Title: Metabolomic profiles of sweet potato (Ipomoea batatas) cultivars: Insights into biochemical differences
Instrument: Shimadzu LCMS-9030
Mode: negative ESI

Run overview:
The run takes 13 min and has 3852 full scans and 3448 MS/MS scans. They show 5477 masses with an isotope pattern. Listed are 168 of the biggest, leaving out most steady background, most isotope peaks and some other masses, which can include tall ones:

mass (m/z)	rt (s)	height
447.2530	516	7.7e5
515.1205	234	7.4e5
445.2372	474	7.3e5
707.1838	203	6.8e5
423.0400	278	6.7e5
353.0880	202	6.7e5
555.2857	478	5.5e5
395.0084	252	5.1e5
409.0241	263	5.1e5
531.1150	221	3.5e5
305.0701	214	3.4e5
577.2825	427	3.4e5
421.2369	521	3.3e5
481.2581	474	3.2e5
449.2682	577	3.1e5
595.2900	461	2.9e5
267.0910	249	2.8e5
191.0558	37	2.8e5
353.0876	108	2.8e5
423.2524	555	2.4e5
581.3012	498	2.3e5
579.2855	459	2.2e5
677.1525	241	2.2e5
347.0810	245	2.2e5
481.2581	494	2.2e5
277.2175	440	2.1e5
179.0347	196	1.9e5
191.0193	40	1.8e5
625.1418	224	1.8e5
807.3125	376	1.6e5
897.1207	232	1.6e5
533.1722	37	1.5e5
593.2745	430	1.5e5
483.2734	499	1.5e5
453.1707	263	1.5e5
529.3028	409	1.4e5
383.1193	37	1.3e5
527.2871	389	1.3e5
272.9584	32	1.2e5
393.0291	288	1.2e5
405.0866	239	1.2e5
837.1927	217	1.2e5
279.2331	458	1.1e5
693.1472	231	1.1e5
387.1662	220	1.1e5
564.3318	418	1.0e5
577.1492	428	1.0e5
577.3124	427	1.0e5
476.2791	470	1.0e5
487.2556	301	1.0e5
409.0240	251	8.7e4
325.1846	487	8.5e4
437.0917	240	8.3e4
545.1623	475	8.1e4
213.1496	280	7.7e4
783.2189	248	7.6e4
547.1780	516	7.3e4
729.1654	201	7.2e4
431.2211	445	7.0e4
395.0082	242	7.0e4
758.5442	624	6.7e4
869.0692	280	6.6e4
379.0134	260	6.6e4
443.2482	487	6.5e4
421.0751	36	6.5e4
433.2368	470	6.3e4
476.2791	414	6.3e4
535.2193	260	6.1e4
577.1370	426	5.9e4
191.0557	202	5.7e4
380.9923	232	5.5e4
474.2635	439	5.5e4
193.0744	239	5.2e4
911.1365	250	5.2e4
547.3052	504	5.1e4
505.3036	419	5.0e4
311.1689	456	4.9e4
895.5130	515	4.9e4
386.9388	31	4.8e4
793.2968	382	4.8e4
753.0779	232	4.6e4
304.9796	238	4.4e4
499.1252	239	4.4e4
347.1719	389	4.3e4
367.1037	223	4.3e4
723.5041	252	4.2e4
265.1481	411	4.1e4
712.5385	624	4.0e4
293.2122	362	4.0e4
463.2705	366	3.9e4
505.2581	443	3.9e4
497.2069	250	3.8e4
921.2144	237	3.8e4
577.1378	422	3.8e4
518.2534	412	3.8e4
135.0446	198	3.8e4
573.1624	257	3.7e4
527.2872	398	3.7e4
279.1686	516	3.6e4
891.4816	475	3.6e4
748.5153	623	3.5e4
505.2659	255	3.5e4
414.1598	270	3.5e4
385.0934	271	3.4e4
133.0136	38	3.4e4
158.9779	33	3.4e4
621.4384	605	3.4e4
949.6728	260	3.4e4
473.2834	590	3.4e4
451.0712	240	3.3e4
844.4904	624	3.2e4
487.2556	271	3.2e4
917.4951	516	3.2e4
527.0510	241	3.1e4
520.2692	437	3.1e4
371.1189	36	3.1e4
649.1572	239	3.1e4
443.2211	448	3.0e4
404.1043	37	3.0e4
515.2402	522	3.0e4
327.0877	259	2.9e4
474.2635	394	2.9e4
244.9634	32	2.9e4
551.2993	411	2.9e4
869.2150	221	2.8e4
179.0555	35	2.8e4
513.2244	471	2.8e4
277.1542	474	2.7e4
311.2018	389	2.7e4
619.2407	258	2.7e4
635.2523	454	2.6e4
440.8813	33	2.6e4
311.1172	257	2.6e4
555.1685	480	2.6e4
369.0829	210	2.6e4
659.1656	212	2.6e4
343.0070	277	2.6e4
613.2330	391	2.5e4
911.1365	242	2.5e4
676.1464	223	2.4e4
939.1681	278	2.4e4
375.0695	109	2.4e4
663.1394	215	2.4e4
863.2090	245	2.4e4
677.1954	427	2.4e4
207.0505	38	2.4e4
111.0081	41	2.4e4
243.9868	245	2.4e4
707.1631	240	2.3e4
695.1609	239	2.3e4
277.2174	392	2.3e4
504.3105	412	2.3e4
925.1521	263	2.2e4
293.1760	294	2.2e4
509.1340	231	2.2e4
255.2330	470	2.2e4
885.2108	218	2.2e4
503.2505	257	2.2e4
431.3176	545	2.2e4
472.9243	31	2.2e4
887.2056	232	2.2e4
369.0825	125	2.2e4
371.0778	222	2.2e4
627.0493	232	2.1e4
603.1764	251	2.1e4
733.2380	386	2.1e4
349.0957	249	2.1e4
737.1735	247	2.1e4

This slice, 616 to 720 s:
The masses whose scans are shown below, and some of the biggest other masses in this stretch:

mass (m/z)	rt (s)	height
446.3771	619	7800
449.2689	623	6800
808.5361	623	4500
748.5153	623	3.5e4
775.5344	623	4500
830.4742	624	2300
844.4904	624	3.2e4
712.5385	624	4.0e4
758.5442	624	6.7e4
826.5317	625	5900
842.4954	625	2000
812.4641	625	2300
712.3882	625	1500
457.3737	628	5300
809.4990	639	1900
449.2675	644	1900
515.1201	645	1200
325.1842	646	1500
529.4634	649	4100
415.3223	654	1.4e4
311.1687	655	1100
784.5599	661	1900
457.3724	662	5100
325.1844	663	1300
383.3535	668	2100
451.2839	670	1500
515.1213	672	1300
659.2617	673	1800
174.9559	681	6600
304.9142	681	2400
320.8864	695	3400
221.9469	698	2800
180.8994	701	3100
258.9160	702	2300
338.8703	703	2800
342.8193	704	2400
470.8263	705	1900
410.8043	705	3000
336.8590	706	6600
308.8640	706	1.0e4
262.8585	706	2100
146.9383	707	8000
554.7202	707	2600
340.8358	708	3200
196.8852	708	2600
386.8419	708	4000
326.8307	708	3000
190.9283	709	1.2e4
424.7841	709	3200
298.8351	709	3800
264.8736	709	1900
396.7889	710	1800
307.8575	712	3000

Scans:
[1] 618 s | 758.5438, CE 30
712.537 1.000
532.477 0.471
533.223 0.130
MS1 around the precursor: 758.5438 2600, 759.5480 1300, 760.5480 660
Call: Ion formula C41H76NO11-; adduct and structure open. This scan alone may not settle the call. (p = 0.98).
Peaks: 712.537 C40H74NO9- (CH2O2 lost)

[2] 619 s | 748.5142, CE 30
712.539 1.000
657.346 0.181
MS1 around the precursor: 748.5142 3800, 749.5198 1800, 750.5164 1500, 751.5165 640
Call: Elutes with scan 1, and the two masses fit one molecule, C40H75NO9, as [M+HCOO]- there and [M+Cl]- here. Probably HexCer 34:2;O3, C40H75NO9, as [M+Cl]-. This ion alone may not settle the call. (p = 0.74).
Peaks: 712.539 C40H74NO9- (HCl lost)

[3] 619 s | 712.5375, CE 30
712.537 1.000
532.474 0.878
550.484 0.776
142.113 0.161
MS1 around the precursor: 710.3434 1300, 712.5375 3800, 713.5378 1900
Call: Elutes with scan 2, and the two masses fit one molecule, C40H75NO9, as [M+Cl]- there and [M-H]- here. A weak lead: HexCer 34:2;O3, C40H75NO9, [M-H]-. (p = 0.69).
Peaks: 532.474 C34H62NO3-; 550.484 C34H64NO4-; 712.537 precursor

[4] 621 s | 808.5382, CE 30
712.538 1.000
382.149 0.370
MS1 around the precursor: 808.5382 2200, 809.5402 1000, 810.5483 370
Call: Ion formula probably C41H79NO12P-. This scan alone may not settle the call. (p = 0.76).
Peaks: 712.538 C40H74NO9- (CH5O3P lost)

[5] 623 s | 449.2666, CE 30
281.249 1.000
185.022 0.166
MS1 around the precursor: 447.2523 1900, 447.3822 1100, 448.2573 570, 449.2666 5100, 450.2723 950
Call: Ion C22H42O7P-, likely [M-H]- of C22H43O7P; structure open. (p = 0.99). Class: Glycerophospholipids.
Peaks: 185.022 C4H10O6P-; 281.249 C18H33O2-
Candidates for C22H43O7P [M-H]-, with the chance of each: CCCCCCCCC=CCCCCCCCC(=O)OCC(O)COP(=O)(O)OC (0.47); CCCCCCCCC=CCCCCCCCC(=O)OC(CO)COP(=O)(O)OC (0.17); (2-methoxy-3-phosphonooxypropyl) (Z)-octadec-9-enoate, CCCCCCCCC=CCCCCCCCC(=O)OCC(COP(=O)(O)O)OC (0.04); other (0.32)

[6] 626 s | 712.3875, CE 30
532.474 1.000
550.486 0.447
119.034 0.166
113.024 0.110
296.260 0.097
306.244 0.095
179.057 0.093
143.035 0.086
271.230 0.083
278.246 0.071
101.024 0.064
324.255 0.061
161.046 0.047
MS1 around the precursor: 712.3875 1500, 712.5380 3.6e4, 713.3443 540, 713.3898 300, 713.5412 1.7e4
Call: By mass alone: 113.024 C5H5O3-, 101.024 C4H5O3-. No confident formula. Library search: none. The spectrum may be mixed.

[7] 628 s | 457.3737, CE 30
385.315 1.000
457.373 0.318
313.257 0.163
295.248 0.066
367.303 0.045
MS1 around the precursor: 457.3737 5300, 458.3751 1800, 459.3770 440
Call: Ranked ion formulas (unconfirmed): C27H53O3S-, score 0.19. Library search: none.

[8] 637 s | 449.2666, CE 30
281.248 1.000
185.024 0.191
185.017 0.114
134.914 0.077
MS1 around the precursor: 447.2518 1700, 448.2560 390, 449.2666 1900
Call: Ion C22H42O7P-, likely [M-H]- of C22H43O7P; structure open. (p = 0.75).
Peaks: 281.248 C18H33O2-

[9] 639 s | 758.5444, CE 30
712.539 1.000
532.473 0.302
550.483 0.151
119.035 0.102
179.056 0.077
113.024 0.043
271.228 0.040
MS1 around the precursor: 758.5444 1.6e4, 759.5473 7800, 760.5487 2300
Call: This mass peaks at the same time as that of scan 2, and together they fit one molecule, C40H75NO9, as [M+Cl]- there and [M+HCOO]- here. That would make the ion C41H76NO11-.
Peaks: 113.024 C5H5O3-; 119.035 C4H7O4-; 179.056 C6H11O6-; 271.228 C16H31O3-; 532.473 C34H62NO3-; 550.483 C34H64NO4-; 712.539 C40H74NO9- (CH2O2 lost)

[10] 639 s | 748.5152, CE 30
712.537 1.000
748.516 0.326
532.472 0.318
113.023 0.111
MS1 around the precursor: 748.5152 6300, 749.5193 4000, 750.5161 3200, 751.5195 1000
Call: This mass peaks at the same time as that of scan 1, and together they fit one molecule, C40H75NO9, as [M+HCOO]- there and [M+Cl]- here. The ion is then C40H75ClNO9-.
Peaks: 113.023 C5H5O3-; 532.472 C34H62NO3-; 712.537 C40H74NO9- (HCl lost); 748.516 precursor

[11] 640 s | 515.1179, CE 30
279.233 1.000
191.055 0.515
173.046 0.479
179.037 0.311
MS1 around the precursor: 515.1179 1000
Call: Ion formula C25H23O12-; adduct and structure open. This scan alone may not settle the call.

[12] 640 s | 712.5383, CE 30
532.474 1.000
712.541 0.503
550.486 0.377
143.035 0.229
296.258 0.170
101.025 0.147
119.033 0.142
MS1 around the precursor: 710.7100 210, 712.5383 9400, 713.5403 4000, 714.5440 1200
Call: This mass peaks at the same time as that of scan 2, and together they fit one molecule, C40H75NO9, as [M+Cl]- there and [M-H]- here. Level 3: C40H75NO9 | [M-H]- | HexCer 34:2;O3 or isomer. Belongs to hexosylceramide.
Peaks: 101.025 C4H5O3-; 143.035 C6H7O4-; 296.258 C18H34NO2-; 532.474 C34H62NO3-; 712.541 precursor

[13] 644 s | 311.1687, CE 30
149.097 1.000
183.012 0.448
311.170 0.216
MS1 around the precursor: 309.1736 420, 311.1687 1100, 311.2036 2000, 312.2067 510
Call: Ion formula probably C17H27O3S-. (p = 0.64) Class: Benzene and substituted derivatives. The spectrum may be mixed.
Peaks: 149.097 C10H13O-; 183.012 C8H7O3S-; 311.170 precursor

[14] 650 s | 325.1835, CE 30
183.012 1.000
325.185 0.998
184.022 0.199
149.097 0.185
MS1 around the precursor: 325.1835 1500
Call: [M-H]- of C18H30O3S; a weak lead is Dodecylbenzenesulfonic acid, CCCCCCCCCCCCc1ccc(S(=O)(=O)O)cc1 or something close to it. (p = 0.59).
Peaks: 149.097 C10H13O-; 183.012 C8H7O3S-; 325.185 precursor
Candidates for C18H30O3S [M-H]-, with the chance of each: Dodecylbenzenesulfonic acid, CCCCCCCCCCCCc1ccc(S(=O)(=O)O)cc1 (0.48); other (0.52)

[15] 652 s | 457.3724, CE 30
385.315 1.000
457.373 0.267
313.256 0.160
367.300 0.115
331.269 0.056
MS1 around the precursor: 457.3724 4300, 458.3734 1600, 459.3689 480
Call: Ion formula probably C30H49O3-. This scan alone may not settle the call. Some main peaks are unassigned, so the spectrum may be mixed.

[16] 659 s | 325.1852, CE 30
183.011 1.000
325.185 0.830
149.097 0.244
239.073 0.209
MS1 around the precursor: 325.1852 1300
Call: Ion C18H29O3S-, likely [M-H]- of C18H30O3S; structure open. (p = 0.89). Class: Benzene and substituted derivatives.
Peaks: 149.097 C10H13O-; 183.011 C8H7O3S-; 239.073 C12H15O3S- (C6H14 lost); 325.185 precursor

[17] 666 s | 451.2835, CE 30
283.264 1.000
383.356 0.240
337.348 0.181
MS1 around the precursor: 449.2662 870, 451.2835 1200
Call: [M-H]- of C22H45O7P; a weak lead is CCCCCCCCCCCCCCCCCC(=O)OCC(O)COP(=O)(O)OC or something close to it. (p = 0.69).
Peaks: 283.264 C18H35O2-

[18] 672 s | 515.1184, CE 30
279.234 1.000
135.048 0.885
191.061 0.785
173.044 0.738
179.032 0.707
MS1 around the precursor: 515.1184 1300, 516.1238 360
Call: Ion formula C25H23O12-; adduct and structure open. This scan alone may not settle the call. Some main peaks are unassigned, so the spectrum may be mixed.

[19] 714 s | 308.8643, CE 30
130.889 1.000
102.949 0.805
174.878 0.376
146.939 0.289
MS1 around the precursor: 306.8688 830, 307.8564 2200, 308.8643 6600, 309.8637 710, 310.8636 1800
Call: Likely inorganic or metal-containing ion. (p = 0.80)

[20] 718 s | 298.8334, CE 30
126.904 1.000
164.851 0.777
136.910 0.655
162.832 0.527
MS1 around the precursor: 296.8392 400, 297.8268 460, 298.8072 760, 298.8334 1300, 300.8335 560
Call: Likely inorganic or metal-containing ion. (p = 0.80)

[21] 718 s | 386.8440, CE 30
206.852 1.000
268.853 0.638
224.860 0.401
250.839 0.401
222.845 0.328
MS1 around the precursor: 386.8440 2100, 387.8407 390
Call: Likely inorganic or metal-containing ion. (p = 0.80)

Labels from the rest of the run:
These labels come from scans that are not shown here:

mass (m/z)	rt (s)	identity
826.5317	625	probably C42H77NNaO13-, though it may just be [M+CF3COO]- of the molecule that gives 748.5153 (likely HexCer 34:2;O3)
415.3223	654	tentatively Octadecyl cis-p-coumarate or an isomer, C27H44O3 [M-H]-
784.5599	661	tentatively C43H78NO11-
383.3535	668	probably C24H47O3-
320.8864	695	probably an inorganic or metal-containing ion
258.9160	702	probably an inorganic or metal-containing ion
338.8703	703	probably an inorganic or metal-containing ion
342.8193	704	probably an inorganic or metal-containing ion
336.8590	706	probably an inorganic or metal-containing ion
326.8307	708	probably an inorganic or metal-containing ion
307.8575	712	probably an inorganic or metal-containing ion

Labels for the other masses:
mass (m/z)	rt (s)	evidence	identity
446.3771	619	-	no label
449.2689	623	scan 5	probably C22H43O7P [M-H]-
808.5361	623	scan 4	tentatively C41H79NO12P-
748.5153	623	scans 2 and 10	likely HexCer 34:2;O3, C40H75NO9 [M+Cl]-
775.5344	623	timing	probably [M+NO3]- of the molecule that gives 748.5153 (likely HexCer 34:2;O3)
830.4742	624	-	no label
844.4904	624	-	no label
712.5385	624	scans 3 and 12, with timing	probably [M-H]- of the molecule that gives 748.5153 (likely HexCer 34:2;O3)
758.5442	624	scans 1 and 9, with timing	probably [M+HCOO]- of the molecule that gives 748.5153 (likely HexCer 34:2;O3)
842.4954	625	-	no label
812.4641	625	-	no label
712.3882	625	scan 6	no label
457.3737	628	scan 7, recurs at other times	no label (perhaps background, or a peak's tail)
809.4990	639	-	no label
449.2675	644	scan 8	probably C22H43O7P [M-H]-
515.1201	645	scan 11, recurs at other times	probably C25H23O12- (perhaps background, or a peak's tail)
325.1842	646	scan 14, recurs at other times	tentatively Dodecylbenzenesulfonic acid or an isomer, C18H30O3S [M-H]-, usually a lab contaminant (perhaps background, or a peak's tail)
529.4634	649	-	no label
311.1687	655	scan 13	tentatively C17H27O3S- (the spectrum may be mixed)
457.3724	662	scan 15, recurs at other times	tentatively C30H49O3- (the spectrum may be mixed) (perhaps background, or a peak's tail)
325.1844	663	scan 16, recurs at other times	probably C18H30O3S [M-H]- (perhaps background, or a peak's tail)
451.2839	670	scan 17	tentatively CCCCCCCCCCCCCCCCCC(=O)OCC(O)COP(=O)(O)OC or an isomer, C22H45O7P [M-H]-
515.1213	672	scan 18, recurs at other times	probably C25H23O12- (the spectrum may be mixed) (perhaps background, or a peak's tail)
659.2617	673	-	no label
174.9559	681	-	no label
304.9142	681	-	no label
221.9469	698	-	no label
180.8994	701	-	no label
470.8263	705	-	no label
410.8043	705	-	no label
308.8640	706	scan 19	probably an inorganic or metal-containing ion
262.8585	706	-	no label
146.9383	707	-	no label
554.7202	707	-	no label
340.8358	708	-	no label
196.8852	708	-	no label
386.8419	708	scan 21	probably an inorganic or metal-containing ion
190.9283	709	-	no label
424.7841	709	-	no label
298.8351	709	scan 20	probably an inorganic or metal-containing ion
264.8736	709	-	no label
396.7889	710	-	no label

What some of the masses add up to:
- At 623 s, 4 masses probably come from one molecule, likely HexCer 34:2;O3 (C40H75NO9): 748.5153 [M+Cl]-, 712.5385 [M-H]-, 758.5442 [M+HCOO]- and 775.5344 [M+NO3]-.